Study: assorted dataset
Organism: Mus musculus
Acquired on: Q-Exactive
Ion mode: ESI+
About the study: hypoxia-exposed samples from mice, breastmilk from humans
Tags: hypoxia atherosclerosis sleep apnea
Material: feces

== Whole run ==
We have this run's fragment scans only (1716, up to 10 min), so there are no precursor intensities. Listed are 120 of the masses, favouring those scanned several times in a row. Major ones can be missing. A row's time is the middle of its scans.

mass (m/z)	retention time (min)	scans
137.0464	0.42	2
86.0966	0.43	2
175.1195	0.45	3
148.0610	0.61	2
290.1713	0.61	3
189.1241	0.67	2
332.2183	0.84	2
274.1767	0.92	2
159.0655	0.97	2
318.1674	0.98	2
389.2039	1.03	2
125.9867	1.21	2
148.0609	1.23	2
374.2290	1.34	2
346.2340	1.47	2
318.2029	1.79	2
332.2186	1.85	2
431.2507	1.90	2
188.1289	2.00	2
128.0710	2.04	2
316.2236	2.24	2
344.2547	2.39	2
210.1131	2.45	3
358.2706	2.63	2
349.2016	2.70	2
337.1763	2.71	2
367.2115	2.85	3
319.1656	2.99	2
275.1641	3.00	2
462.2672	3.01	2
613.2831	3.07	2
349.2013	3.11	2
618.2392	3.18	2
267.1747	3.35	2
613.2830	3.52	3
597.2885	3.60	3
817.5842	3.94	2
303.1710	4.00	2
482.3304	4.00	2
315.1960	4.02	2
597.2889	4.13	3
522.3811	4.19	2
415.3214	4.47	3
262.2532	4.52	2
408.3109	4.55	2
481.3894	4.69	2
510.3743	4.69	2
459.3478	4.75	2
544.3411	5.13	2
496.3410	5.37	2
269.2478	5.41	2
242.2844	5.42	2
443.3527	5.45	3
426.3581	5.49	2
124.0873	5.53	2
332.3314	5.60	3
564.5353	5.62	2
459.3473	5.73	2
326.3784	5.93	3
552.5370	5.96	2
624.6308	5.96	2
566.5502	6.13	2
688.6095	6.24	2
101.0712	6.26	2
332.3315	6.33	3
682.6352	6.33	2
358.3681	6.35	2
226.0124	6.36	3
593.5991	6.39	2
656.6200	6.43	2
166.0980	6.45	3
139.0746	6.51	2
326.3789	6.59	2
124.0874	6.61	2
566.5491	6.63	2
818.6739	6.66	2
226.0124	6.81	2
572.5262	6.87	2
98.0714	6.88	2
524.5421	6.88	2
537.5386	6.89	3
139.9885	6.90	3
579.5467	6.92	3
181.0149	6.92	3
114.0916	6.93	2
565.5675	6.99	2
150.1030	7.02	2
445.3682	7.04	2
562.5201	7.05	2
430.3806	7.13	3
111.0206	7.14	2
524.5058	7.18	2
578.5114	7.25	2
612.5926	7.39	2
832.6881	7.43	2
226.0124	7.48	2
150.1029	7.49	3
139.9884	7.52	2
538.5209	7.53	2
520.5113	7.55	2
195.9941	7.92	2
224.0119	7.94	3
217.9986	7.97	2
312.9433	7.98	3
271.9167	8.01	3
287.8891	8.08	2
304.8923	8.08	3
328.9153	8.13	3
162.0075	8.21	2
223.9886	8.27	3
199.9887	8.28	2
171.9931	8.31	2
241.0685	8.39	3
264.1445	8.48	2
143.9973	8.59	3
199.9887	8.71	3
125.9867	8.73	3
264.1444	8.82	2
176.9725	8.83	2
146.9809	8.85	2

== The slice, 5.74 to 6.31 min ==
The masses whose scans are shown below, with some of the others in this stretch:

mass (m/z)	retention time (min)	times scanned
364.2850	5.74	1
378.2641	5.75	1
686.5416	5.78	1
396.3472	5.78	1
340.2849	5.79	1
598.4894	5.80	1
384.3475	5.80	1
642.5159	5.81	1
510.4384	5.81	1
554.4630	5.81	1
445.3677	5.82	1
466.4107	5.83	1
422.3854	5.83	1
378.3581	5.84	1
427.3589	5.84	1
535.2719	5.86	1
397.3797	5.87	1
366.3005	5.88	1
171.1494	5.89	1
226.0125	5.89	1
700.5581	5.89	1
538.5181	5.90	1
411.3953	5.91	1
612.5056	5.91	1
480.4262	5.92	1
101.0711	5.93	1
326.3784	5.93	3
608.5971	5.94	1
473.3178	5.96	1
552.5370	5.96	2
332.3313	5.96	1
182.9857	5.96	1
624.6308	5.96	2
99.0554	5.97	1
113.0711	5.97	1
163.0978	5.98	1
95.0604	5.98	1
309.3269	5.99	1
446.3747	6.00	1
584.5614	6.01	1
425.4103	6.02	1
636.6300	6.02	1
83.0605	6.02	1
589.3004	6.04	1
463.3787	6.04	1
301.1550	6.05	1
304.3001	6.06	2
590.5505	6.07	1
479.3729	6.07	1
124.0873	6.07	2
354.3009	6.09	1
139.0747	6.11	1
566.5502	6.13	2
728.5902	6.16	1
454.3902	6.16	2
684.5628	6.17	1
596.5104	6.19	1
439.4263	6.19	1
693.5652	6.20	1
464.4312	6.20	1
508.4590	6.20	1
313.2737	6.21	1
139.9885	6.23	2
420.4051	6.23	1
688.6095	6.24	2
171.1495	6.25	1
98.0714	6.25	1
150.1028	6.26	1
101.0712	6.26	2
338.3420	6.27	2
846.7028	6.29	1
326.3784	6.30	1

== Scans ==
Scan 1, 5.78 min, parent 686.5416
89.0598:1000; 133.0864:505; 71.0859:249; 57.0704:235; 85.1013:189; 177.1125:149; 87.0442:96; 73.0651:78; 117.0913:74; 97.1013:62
Tentatively CCCCCCCCCCCCCCCOCCOCCOCCOCCOCCOCCOCCOCCOCCOCCO or a related isomer (C35H72O11, [M+NH4]+). Class: Organooxygen compounds.
Possible structures for C35H72O11 [M+NH4]+ (probability):
  CCCCCCCCCCCCCCCOCCOCCOCCOCCOCCOCCOCCOCCOCCOCCO 0.40
  none of these 0.60
Peak assignments:
  57.0704: C4H9+
  71.0859: C5H11+
  73.0651: C4H9O+
  85.1013: C6H13+
  87.0442: C4H7O2+
  89.0598: C4H9O2+
  97.1013: C7H13+
  117.0913: C6H13O2+
  133.0864: C6H13O3+
  177.1125: C8H17O4+

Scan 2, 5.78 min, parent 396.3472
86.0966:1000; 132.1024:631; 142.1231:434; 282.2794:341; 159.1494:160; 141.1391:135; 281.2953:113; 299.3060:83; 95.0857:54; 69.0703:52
Likely formula C24H45NO3 ([M+H]+, ion C24H46NO3+). Class: Carboxylic acids and derivatives.
Peak assignments:
  69.0703: C5H9+
  86.0966: C5H12N+
  95.0857: C7H11+
  132.1024: C6H14NO2+
  142.1231: C8H16NO+
  282.2794: C18H36NO+ (loss of C6H10O2)

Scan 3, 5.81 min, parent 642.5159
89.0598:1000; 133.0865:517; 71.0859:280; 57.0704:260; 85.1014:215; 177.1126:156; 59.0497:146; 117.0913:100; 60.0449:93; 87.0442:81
Likely formula C33H68O10 ([M+NH4]+, ion C33H72NO10+). Class: Organooxygen compounds.
Peak assignments:
  57.0704: C4H9+
  59.0497: C3H7O+
  71.0859: C5H11+
  85.1014: C6H13+
  87.0442: C4H7O2+
  89.0598: C4H9O2+
  117.0913: C6H13O2+
  133.0865: C6H13O3+
  177.1126: C8H17O4+

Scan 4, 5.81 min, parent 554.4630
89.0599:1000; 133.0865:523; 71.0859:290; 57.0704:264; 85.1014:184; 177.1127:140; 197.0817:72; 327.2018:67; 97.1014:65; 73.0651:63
Tentatively CCCCCCCCCCCCCCCOCCOCCOCCOCCOCCOCCOCCO or a related isomer (C29H60O8, [M+NH4]+).
Possible structures for C29H60O8 [M+NH4]+ (probability):
  CCCCCCCCCCCCCCCOCCOCCOCCOCCOCCOCCOCCO 0.38
  none of these 0.62
Peak assignments:
  57.0704: C4H9+
  71.0859: C5H11+
  73.0651: C4H9O+
  85.1014: C6H13+
  97.1014: C7H13+
  197.0817: C10H13O4+
  327.2018: C14H31O8+

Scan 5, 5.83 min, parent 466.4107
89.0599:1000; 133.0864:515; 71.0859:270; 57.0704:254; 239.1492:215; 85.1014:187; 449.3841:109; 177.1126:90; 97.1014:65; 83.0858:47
Tentatively CCCCCCCCCCCCCCCOCCOCCOCCOCCOCCO or a related isomer (C25H52O6, [M+NH4]+).
Peak assignments:
  57.0704: C4H9+
  71.0859: C5H11+
  83.0858: C6H11+
  85.1014: C6H13+
  97.1014: C7H13+
  239.1492: C10H23O6+
  449.3841: C25H53O6+ (loss of NH3)

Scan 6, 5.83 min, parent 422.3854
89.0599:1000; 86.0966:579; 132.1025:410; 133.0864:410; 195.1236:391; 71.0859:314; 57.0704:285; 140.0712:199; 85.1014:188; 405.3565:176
Ion formula probably C23H52NO5+. A better scan would help confirm this.
Peak assignments:
  57.0704: C4H9+
  71.0859: C5H11+
  85.1014: C6H13+
  195.1236: C8H19O5+

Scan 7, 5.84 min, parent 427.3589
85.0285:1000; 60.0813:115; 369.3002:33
Ion formula probably C29H47O2+. A better scan would help confirm this.
Possible structures for C29H46O2 [M+H]+ (probability):
  CC(C)=CCCC(C)=CCCC(C)CCCC1(C)CCc2c(C)c(O)c(C)c(C)c2O1 0.40
  none of these 0.60
Peak assignments:
  85.0285: C4H5O2+

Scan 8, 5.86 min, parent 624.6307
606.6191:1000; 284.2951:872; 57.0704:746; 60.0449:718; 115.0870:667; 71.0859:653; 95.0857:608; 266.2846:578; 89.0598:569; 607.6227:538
Likely formula C40H81NO3 ([M+H]+, ion C40H82NO3+).
Peak assignments:
  57.0704: C4H9+
  60.0449: C2H6NO+
  71.0859: C5H11+
  95.0857: C7H11+
  266.2846: C18H36N+
  284.2951: C18H38NO+
  606.6191: C40H80NO2+ (loss of H2O)

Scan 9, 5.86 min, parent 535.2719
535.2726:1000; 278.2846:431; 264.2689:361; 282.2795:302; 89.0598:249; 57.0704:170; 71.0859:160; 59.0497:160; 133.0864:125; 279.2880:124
By mass alone: 133.0864 C6H13O3+, 89.0598 C4H9O2+, 71.0859 C5H11+, 59.0497 C3H7O+, 57.0704 C4H9+. Possible markers: 133.0864 (polyethylene glycol unit), 89.0598 (polyethylene glycol unit). Formula: undetermined. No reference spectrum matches.

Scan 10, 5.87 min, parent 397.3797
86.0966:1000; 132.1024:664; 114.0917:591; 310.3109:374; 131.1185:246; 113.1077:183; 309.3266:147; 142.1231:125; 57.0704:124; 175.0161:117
Likely formula C24H48N2O2 ([M+H]+, ion C24H49N2O2+).
Possible structures for C24H48N2O2 [M+H]+ (probability):
  N-[(2S)-1-amino-4-methyl-1-oxopentan-2-yl]octadecanamide, CCCCCCCCCCCCCCCCCC(=O)NC(CC(C)C)C(N)=O 0.39
  none of these 0.61
Peak assignments:
  57.0704: C4H9+
  86.0966: C5H12N+
  113.1077: C6H13N2+
  114.0917: C6H12NO+
  131.1185: C6H15N2O+
  132.1024: C6H14NO2+
  142.1231: C8H16NO+
  309.3266: C20H41N2+ (loss of C4H8O2)
  310.3109: C20H40NO+ (loss of C4H9NO)

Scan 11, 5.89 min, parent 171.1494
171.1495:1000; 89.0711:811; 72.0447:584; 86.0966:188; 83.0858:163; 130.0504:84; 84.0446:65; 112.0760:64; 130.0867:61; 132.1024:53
Likely formula C9H18N2O ([M+H]+, ion C9H19N2O+).
Possible structures for C9H18N2O [M+H]+ (probability):
  3-Cyclohexyl-1,1-dimethylurea, CN(C)C(=O)NC1CCCCC1 0.45
  none of these 0.55
Peak assignments:
  72.0447: C3H6NO+ (loss of C6H13N)
  83.0858: C6H11+ (loss of C3H8N2O)
  84.0446: C4H6NO+ (loss of C5H13N)
  86.0966: C5H12N+ (loss of C4H7NO)
  89.0711: C3H9N2O+ (loss of C6H10)
  112.0760: C6H10NO+ (loss of C3H9N)
  171.1495: C9H19N2O+ (precursor)

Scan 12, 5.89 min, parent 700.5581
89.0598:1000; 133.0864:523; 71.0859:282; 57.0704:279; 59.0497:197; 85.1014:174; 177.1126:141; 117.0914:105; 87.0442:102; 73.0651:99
Tentatively CCCCCCCCCCCCCCCCOCCOCCOCCOCCOCCOCCOCCOCCOCCOCCO or a related isomer (C36H74O11, [M+NH4]+). Class: Organooxygen compounds.
Possible structures for C36H74O11 [M+NH4]+ (probability):
  CCCCCCCCCCCCCCCCOCCOCCOCCOCCOCCOCCOCCOCCOCCOCCO 0.40
  none of these 0.60
Peak assignments:
  57.0704: C4H9+
  59.0497: C3H7O+
  71.0859: C5H11+
  73.0651: C4H9O+
  85.1014: C6H13+
  87.0442: C4H7O2+
  89.0598: C4H9O2+
  117.0914: C6H13O2+
  133.0864: C6H13O3+
  177.1126: C8H17O4+

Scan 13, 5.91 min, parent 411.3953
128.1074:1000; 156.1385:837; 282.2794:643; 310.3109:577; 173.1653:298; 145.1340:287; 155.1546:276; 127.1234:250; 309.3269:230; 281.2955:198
Ion formula probably C25H51N2O2+.
Possible structures for C25H50N2O2 [M+H]+ (probability):
  16-methyl-N-(3-morpholin-4-ylpropyl)heptadecanamide, CC(C)CCCCCCCCCCCCCCC(=O)NCCCN1CCOCC1 0.07
  CCCCCCCCCCCCCCCCCC(=O)NCCCCCNC(C)=O (in silico) 0.04
  none of these 0.89
Peak assignments:
  127.1234: C7H15N2+
  128.1074: C7H14NO+
  145.1340: C7H17N2O+
  155.1546: C9H19N2+
  156.1385: C9H18NO+
  173.1653: C9H21N2O+
  281.2955: C18H37N2+ (loss of C7H14O2)
  282.2794: C18H36NO+ (loss of C7H15NO)
  309.3269: C20H41N2+ (loss of C5H10O2)
  310.3109: C20H40NO+ (loss of C5H11NO)

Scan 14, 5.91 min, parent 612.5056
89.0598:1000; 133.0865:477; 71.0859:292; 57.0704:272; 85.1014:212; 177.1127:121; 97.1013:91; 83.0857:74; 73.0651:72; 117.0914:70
Tentatively CCCCCCCCCCCCCCCCOCCOCCOCCOCCOCCOCCOCCOCCO or a related isomer (C32H66O9, [M+NH4]+).
Peak assignments:
  57.0704: C4H9+
  71.0859: C5H11+
  73.0651: C4H9O+
  83.0857: C6H11+
  85.1014: C6H13+
  97.1013: C7H13+
  117.0914: C6H13O2+

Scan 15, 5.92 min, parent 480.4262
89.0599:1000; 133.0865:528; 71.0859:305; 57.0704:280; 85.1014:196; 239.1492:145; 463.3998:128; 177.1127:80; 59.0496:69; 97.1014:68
Likely formula C26H54O6 ([M+NH4]+, ion C26H58NO6+).
Possible structures for C26H54O6 [M+NH4]+ (probability):
  2-[2-[2-[2-(2-hexadecoxyethoxy)ethoxy]ethoxy]ethoxy]ethanol, CCCCCCCCCCCCCCCCOCCOCCOCCOCCOCCO 0.43
  none of these 0.57
Peak assignments:
  57.0704: C4H9+
  59.0496: C3H7O+
  71.0859: C5H11+
  85.1014: C6H13+
  97.1014: C7H13+
  239.1492: C10H23O6+
  463.3998: C26H55O6+ (loss of NH3)

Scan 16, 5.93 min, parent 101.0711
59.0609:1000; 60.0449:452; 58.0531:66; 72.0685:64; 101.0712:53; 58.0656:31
Ion formula probably C4H9N2O+.
Peak assignments:
  59.0609: C2H7N2+ (loss of C2H2O)
  60.0449: C2H6NO+ (loss of C2H3N)
  101.0712: C4H9N2O+ (precursor)

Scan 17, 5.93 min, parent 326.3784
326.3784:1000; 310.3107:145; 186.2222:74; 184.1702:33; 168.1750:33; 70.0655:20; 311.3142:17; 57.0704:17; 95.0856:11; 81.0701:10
Ion formula C22H48N+; adduct and structure open.

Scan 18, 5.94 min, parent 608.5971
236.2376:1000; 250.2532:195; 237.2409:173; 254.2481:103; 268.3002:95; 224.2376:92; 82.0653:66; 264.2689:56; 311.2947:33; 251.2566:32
Likely formula C39H77NO3 ([M+H]+, ion C39H78NO3+).
Peak assignments:
  82.0653: C5H8N+
  224.2376: C15H30N+
  236.2376: C16H30N+
  250.2532: C17H32N+
  254.2481: C16H32NO+
  264.2689: C18H34N+
  268.3002: C18H38N+

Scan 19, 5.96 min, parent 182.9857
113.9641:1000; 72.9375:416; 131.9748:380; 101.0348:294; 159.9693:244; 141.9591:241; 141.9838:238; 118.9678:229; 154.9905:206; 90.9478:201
Likely inorganic or metal-containing ion. A better scan would help confirm this.

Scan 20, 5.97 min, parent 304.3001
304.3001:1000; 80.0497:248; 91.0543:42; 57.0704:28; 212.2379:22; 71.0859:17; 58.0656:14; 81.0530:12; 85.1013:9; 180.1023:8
Tentatively Benzododecinium, CCCCCCCCCCCC[N+](C)(C)Cc1ccccc1 or a related isomer (C21H38N, [M]+).
Peak assignments:
  57.0704: C4H9+
  58.0656: C3H8N+
  71.0859: C5H11+
  80.0497: C5H6N+
  91.0543: C7H7+
  212.2379: C14H30N+ (loss of C7H8)
  304.3001: C21H38N+ (precursor)

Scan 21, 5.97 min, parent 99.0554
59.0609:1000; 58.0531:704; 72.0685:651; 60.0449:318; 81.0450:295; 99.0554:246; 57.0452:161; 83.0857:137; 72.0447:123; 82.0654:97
Likely formula C4H6N2O ([M+H]+, ion C4H7N2O+).
Peak assignments:
  57.0452: C2H5N2+ (loss of C2H2O)
  60.0449: C2H6NO+ (loss of C2HN)
  72.0447: C3H6NO+ (loss of HCN)
  81.0450: C4H5N2+ (loss of H2O)
  99.0554: C4H7N2O+ (precursor)

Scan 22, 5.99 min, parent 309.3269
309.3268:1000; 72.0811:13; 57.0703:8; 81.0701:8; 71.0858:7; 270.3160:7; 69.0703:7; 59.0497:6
Ion formula C20H41N2+; adduct and structure open.
Peak assignments:
  57.0703: C4H9+
  69.0703: C5H9+
  71.0858: C5H11+
  72.0811: C4H10N+
  81.0701: C6H9+
  270.3160: C18H40N+ (loss of C2HN)
  309.3268: C20H41N2+ (precursor)

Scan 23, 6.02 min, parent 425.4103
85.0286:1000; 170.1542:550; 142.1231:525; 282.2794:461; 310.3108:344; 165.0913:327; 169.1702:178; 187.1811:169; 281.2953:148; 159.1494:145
Likely formula C26H52N2O2 ([M+H]+, ion C26H53N2O2+). A better scan would help confirm this.
Possible structures for C26H52N2O2 [M+H]+ (probability):
  CCCCCCCCCCCCCCCC(=O)NCCNC(=O)CCCCCCC (in silico) 0.16
  none of these 0.84
Peak assignments:
  85.0286: C4H5O2+
  142.1231: C8H16NO+
  159.1494: C8H19N2O+
  165.0913: C10H13O2+
  169.1702: C10H21N2+
  170.1542: C10H20NO+
  187.1811: C10H23N2O+
  281.2953: C18H37N2+ (loss of C8H16O2)
  282.2794: C18H36NO+ (loss of C8H17NO)
  310.3108: C20H40NO+ (loss of C6H13NO)

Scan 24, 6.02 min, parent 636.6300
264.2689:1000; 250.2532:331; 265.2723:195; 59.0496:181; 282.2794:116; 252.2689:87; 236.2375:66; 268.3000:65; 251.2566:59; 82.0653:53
Lipid: Cer 41:1;O2 (C41H81NO3, [M+H]+).
Peak assignments:
  59.0496: C3H7O+
  82.0653: C5H8N+
  236.2375: C16H30N+
  250.2532: C17H32N+
  252.2689: C17H34N+
  264.2689: C18H34N+
  268.3000: C18H38N+
  282.2794: C18H36NO+

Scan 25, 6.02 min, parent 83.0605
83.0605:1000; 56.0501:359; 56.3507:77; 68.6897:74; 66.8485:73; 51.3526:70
Likely formula C4H6N2 ([M+H]+, ion C4H7N2+). A better scan would help confirm this.
Possible structures for C4H6N2 [M+H]+ (probability):
  Fomepizole, Cc1cn[nH]c1 0.34
  4-methylimidazole, Cc1cnc[nH]1 0.06
  none of these 0.60
Peak assignments:
  56.0501: C3H6N+ (loss of HCN)
  83.0605: C4H7N2+ (precursor)

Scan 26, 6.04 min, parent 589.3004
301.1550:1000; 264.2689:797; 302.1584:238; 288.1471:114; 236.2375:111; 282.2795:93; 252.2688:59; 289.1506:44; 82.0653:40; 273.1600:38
Ion formula probably C33H41N4O6+.
Peak assignments:
  236.2375: C16H30N+
  288.1471: C16H20N2O3+•
  301.1550: C17H21N2O3+

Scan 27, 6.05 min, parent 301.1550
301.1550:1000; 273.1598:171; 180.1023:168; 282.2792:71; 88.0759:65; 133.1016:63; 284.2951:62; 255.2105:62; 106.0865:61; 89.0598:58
Ion formula C17H21N2O3+; adduct and structure open. A better scan would help confirm this.
Peak assignments:
  88.0759: C4H10NO+
  106.0865: C4H12NO2+ (loss of C13H9NO)
  133.1016: C10H13+ (loss of C7H8N2O3)
  180.1023: C10H14NO2+ (loss of C7H7NO)
  273.1598: C16H21N2O2+ (loss of CO)
  301.1550: C17H21N2O3+ (precursor)

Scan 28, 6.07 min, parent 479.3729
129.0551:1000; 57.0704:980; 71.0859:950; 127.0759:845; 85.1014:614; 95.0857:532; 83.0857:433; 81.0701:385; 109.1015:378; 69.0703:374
Ion formula probably C29H51O5+. A better scan would help confirm this.
Peak assignments:
  57.0704: C4H9+
  69.0703: C5H9+
  71.0859: C5H11+
  81.0701: C6H9+
  83.0857: C6H11+
  85.1014: C6H13+
  95.0857: C7H11+
  109.1015: C8H13+
  127.0759: C7H11O2+
  129.0551: C6H9O3+

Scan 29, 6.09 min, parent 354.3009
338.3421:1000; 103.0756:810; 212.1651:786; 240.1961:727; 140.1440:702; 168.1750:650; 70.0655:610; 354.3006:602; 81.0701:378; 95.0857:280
Ion formula C21H40NO3+; adduct and structure open. A better scan would help confirm this.
Peak assignments:
  70.0655: C4H8N+
  81.0701: C6H9+
  95.0857: C7H11+
  103.0756: C5H11O2+
  140.1440: C9H18N+
  168.1750: C11H22N+ (loss of C10H18O3)
  212.1651: C12H22NO2+ (loss of C9H18O)
  240.1961: C14H26NO2+ (loss of C7H14O)
  354.3006: C21H40NO3+ (precursor)

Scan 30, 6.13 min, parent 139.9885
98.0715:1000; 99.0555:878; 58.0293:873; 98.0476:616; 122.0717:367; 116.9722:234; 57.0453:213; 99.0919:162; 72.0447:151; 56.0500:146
Formula: undetermined. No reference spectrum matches.

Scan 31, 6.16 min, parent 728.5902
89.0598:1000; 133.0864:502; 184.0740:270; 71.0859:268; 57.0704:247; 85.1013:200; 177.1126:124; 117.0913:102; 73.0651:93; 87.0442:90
Tentatively CCCCCCCCCCCCCCCCCCOCCOCCOCCOCCOCCOCCOCCOCCOCCOCCO or a related isomer (C38H78O11, [M+NH4]+).
Peak assignments:
  57.0704: C4H9+
  71.0859: C5H11+
  73.0651: C4H9O+
  85.1013: C6H13+
  87.0442: C4H7O2+
  117.0913: C6H13O2+

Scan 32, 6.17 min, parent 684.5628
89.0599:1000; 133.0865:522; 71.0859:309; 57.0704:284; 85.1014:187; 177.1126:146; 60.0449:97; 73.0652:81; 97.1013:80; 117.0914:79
Tentatively CCCCCCCCCCCCCCCCCCOCCOCCOCCOCCOCCOCCOCCOCCOCCO or a related isomer (C36H74O10, [M+NH4]+).
Peak assignments:
  57.0704: C4H9+
  71.0859: C5H11+
  73.0652: C4H9O+
  85.1014: C6H13+
  97.1013: C7H13+
  117.0914: C6H13O2+

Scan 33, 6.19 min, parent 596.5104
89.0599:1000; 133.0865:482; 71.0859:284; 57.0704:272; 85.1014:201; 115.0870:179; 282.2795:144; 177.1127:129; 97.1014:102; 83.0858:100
Likely formula C32H66O8 ([M+NH4]+, ion C32H70NO8+). Class: Organooxygen compounds.
Possible structures for C32H66O8 [M+NH4]+ (probability):
  CCCCCCCCCCCCCCCCCCOCCOCCOCCOCCOCCOCCOCCO 0.51
  none of these 0.49
Peak assignments:
  57.0704: C4H9+
  71.0859: C5H11+
  83.0858: C6H11+
  85.1014: C6H13+
  97.1014: C7H13+
  282.2795: C18H36NO+

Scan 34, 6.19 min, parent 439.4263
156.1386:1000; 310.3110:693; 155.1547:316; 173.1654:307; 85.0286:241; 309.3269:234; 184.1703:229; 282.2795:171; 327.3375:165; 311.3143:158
Likely formula C27H54N2O2 ([M+H]+, ion C27H55N2O2+).
Peak assignments:
  85.0286: C4H5O2+
  155.1547: C9H19N2+
  156.1386: C9H18NO+
  173.1654: C9H21N2O+
  184.1703: C11H22NO+
  282.2795: C18H36NO+ (loss of C9H19NO)
  309.3269: C20H41N2+ (loss of C7H14O2)
  310.3110: C20H40NO+ (loss of C7H15NO)
  327.3375: C20H43N2O+ (loss of C7H12O)

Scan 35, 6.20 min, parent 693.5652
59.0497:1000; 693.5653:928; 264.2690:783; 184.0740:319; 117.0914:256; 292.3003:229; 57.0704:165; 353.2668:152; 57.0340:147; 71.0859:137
By mass alone: 117.0914 C6H13O2+, 71.0859 C5H11+, 59.0497 C3H7O+, 57.0704 C4H9+, 57.0340 C3H5O+. Formula: undetermined. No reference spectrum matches.

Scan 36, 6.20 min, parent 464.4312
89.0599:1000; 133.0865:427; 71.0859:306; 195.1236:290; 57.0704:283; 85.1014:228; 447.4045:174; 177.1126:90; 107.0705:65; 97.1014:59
Tentatively 2-[2-[2-(2-octadecoxyethoxy)ethoxy]ethoxy]ethanol, CCCCCCCCCCCCCCCCCCOCCOCCOCCOCCO or a related isomer (C26H54O5, [M+NH4]+).
Peak assignments:
  57.0704: C4H9+
  71.0859: C5H11+
  85.1014: C6H13+
  97.1014: C7H13+
  107.0705: C4H11O3+
  195.1236: C8H19O5+
  447.4045: C26H55O5+ (loss of NH3)

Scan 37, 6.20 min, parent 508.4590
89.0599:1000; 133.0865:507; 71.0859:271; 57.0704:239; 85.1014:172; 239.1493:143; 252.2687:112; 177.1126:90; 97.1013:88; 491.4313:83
Likely formula C28H58O6 ([M+NH4]+, ion C28H62NO6+).
Possible structures for C28H58O6 [M+NH4]+ (probability):
  2-[2-[2-[2-(2-octadecoxyethoxy)ethoxy]ethoxy]ethoxy]ethanol, CCCCCCCCCCCCCCCCCCOCCOCCOCCOCCOCCO 0.49
  none of these 0.51
Peak assignments:
  57.0704: C4H9+
  71.0859: C5H11+
  85.1014: C6H13+
  97.1013: C7H13+
  239.1493: C10H23O6+
  252.2687: C17H34N+
  491.4313: C28H59O6+ (loss of NH3)

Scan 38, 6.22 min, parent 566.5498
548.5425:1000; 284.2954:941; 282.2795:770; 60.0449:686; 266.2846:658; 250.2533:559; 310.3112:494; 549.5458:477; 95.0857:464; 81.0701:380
Likely formula C36H71NO3 ([M+H]+, ion C36H72NO3+). A better scan would help confirm this.
Peak assignments:
  60.0449: C2H6NO+
  81.0701: C6H9+
  95.0857: C7H11+
  250.2533: C17H32N+
  266.2846: C18H36N+
  282.2795: C18H36NO+
  284.2954: C18H38NO+
  310.3112: C20H40NO+
  548.5425: C36H70NO2+ (loss of H2O)

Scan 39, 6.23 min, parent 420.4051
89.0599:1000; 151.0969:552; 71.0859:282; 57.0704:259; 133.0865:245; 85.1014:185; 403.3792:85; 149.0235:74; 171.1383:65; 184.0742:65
Likely formula C24H50O4 ([M+NH4]+, ion C24H54NO4+).
Possible structures for C24H50O4 [M+NH4]+ (probability):
  2-[2-(2-octadecoxyethoxy)ethoxy]ethanol, CCCCCCCCCCCCCCCCCCOCCOCCOCCO 0.46
  CC(C)CCCCCCCCCCCCCCCOCCOCCOCCO (in silico) 0.06
  none of these 0.48
Peak assignments:
  57.0704: C4H9+
  71.0859: C5H11+
  85.1014: C6H13+
  151.0969: C6H15O4+
  171.1383: C10H19O2+
  403.3792: C24H51O4+ (loss of NH3)

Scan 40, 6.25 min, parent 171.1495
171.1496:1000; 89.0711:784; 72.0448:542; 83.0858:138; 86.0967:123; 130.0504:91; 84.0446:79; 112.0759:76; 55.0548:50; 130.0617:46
Likely formula C9H18N2O ([M+H]+, ion C9H19N2O+).
Possible structures for C9H18N2O [M+H]+ (probability):
  3-Cyclohexyl-1,1-dimethylurea, CN(C)C(=O)NC1CCCCC1 0.45
  none of these 0.55
Peak assignments:
  55.0548: C4H7+ (loss of C5H12N2O)
  72.0448: C3H6NO+ (loss of C6H13N)
  83.0858: C6H11+ (loss of C3H8N2O)
  84.0446: C4H6NO+ (loss of C5H13N)
  86.0967: C5H12N+ (loss of C4H7NO)
  89.0711: C3H9N2O+ (loss of C6H10)
  112.0759: C6H10NO+ (loss of C3H9N)
  171.1496: C9H19N2O+ (precursor)

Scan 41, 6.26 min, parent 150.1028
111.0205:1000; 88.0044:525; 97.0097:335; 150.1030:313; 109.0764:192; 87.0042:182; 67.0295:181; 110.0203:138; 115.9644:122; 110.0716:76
Ion formula probably C8H12N3+. This spectrum alone may not be enough to confirm it. Some main peaks are unassigned, so the spectrum may be mixed.

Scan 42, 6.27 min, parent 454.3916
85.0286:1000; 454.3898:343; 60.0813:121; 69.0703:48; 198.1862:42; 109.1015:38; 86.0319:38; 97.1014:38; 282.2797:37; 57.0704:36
acylcarnitine; CAR 20:1; C27H51NO4; [M+H]+.
Peak assignments:
  60.0813: C3H10N+
  69.0703: C5H9+
  85.0286: C4H5O2+
  198.1862: C12H24NO+
  454.3898: C27H52NO4+ (precursor)

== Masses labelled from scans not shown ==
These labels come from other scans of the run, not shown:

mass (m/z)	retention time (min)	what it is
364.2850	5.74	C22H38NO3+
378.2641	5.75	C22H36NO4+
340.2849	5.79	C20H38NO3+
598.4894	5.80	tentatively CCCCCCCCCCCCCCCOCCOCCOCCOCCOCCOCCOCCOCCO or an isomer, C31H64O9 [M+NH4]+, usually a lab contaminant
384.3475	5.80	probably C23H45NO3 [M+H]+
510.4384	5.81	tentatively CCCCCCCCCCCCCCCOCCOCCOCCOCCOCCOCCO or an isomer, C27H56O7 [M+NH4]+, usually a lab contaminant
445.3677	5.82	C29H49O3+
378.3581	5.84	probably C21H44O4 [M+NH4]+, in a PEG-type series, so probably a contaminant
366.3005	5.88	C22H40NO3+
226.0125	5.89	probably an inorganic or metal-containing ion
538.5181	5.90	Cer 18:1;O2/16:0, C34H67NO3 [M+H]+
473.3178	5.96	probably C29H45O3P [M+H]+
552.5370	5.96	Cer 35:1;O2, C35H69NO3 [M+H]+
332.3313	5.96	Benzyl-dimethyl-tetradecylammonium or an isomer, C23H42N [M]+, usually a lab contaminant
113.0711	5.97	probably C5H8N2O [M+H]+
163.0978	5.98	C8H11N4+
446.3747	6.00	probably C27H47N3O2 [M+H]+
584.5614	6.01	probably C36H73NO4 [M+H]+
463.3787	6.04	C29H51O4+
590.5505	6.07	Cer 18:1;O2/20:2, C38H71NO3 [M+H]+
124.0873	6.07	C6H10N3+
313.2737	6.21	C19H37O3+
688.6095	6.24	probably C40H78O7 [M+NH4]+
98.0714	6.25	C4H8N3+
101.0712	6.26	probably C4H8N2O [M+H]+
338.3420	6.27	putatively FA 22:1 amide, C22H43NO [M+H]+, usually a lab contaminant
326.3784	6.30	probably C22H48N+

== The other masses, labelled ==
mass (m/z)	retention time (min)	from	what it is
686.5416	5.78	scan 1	tentatively CCCCCCCCCCCCCCCOCCOCCOCCOCCOCCOCCOCCOCCOCCOCCO or an isomer, C35H72O11 [M+NH4]+, usually a lab contaminant
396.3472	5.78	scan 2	probably C24H45NO3 [M+H]+
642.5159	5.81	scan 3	probably C33H68O10 [M+NH4]+, in a PEG-type series, so probably a contaminant
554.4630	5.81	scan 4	tentatively CCCCCCCCCCCCCCCOCCOCCOCCOCCOCCOCCOCCO or an isomer, C29H60O8 [M+NH4]+, usually a lab contaminant
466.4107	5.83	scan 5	tentatively CCCCCCCCCCCCCCCOCCOCCOCCOCCOCCO or an isomer, C25H52O6 [M+NH4]+, usually a lab contaminant
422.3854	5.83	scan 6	tentatively C23H52NO5+, in a PEG-type series, so probably a contaminant
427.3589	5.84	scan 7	tentatively C29H47O2+
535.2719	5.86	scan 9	unlabelled
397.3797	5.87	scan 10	probably C24H48N2O2 [M+H]+
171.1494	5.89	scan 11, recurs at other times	probably C9H18N2O [M+H]+ (perhaps background, or a peak's tail)
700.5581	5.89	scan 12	tentatively CCCCCCCCCCCCCCCCOCCOCCOCCOCCOCCOCCOCCOCCOCCOCCO or an isomer, C36H74O11 [M+NH4]+, usually a lab contaminant
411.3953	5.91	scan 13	tentatively C25H51N2O2+
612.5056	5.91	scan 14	tentatively CCCCCCCCCCCCCCCCOCCOCCOCCOCCOCCOCCOCCOCCO or an isomer, C32H66O9 [M+NH4]+, usually a lab contaminant
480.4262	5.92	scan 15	probably C26H54O6 [M+NH4]+
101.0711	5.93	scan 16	tentatively C4H9N2O+
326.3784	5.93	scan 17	probably C22H48N+
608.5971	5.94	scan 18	probably C39H77NO3 [M+H]+
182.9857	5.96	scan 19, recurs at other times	probably an inorganic or metal-containing ion (perhaps background, or a peak's tail)
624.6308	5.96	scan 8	probably C40H81NO3 [M+H]+
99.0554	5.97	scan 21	probably C4H6N2O [M+H]+
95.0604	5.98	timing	probably [M+H-H2O]+ of the molecule that gives 113.0711 (C5H8N2O)
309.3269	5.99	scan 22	C20H41N2+
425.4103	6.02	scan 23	probably C26H52N2O2 [M+H]+
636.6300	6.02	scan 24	Cer 41:1;O2, C41H81NO3 [M+H]+
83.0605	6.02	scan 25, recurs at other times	probably C4H6N2 [M+H]+ (perhaps background, or a peak's tail)
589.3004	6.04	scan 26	tentatively C33H41N4O6+
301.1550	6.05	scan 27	probably C17H21N2O3+
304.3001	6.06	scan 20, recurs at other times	tentatively Benzododecinium or an isomer, C21H38N [M]+, usually a lab contaminant (perhaps background, or a peak's tail)
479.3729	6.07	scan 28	tentatively C29H51O5+
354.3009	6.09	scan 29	probably C21H40NO3+
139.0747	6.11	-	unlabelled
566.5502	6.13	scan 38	probably C36H71NO3 [M+H]+
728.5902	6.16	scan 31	tentatively CCCCCCCCCCCCCCCCCCOCCOCCOCCOCCOCCOCCOCCOCCOCCOCCO or an isomer, C38H78O11 [M+NH4]+, usually a lab contaminant
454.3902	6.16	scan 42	CAR 20:1, C27H51NO4 [M+H]+
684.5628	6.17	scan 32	tentatively CCCCCCCCCCCCCCCCCCOCCOCCOCCOCCOCCOCCOCCOCCOCCO or an isomer, C36H74O10 [M+NH4]+, usually a lab contaminant
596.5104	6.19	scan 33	probably C32H66O8 [M+NH4]+
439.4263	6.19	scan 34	probably C27H54N2O2 [M+H]+
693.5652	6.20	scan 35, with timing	probably [M+Na]+ of the molecule that gives 688.6095 (C40H78O7)
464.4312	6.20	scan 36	tentatively 2-[2-[2-(2-octadecoxyethoxy)ethoxy]ethoxy]ethanol or an isomer, C26H54O5 [M+NH4]+, usually a lab contaminant
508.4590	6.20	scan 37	probably C28H58O6 [M+NH4]+
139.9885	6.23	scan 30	unlabelled
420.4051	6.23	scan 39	probably C24H50O4 [M+NH4]+
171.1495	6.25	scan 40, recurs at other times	probably C9H18N2O [M+H]+ (perhaps background, or a peak's tail)
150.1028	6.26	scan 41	tentatively C8H12N3+ (the spectrum may be mixed)
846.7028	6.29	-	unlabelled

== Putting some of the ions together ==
- At 5.97 min, 2 masses probably come from one molecule, C5H8N2O: 113.0711 [M+H]+ and 95.0604 [M+H-H2O]+.
- At 6.24 min, 2 masses probably come from one molecule, C40H78O7: 688.6095 [M+NH4]+ and 693.5652 [M+Na]+.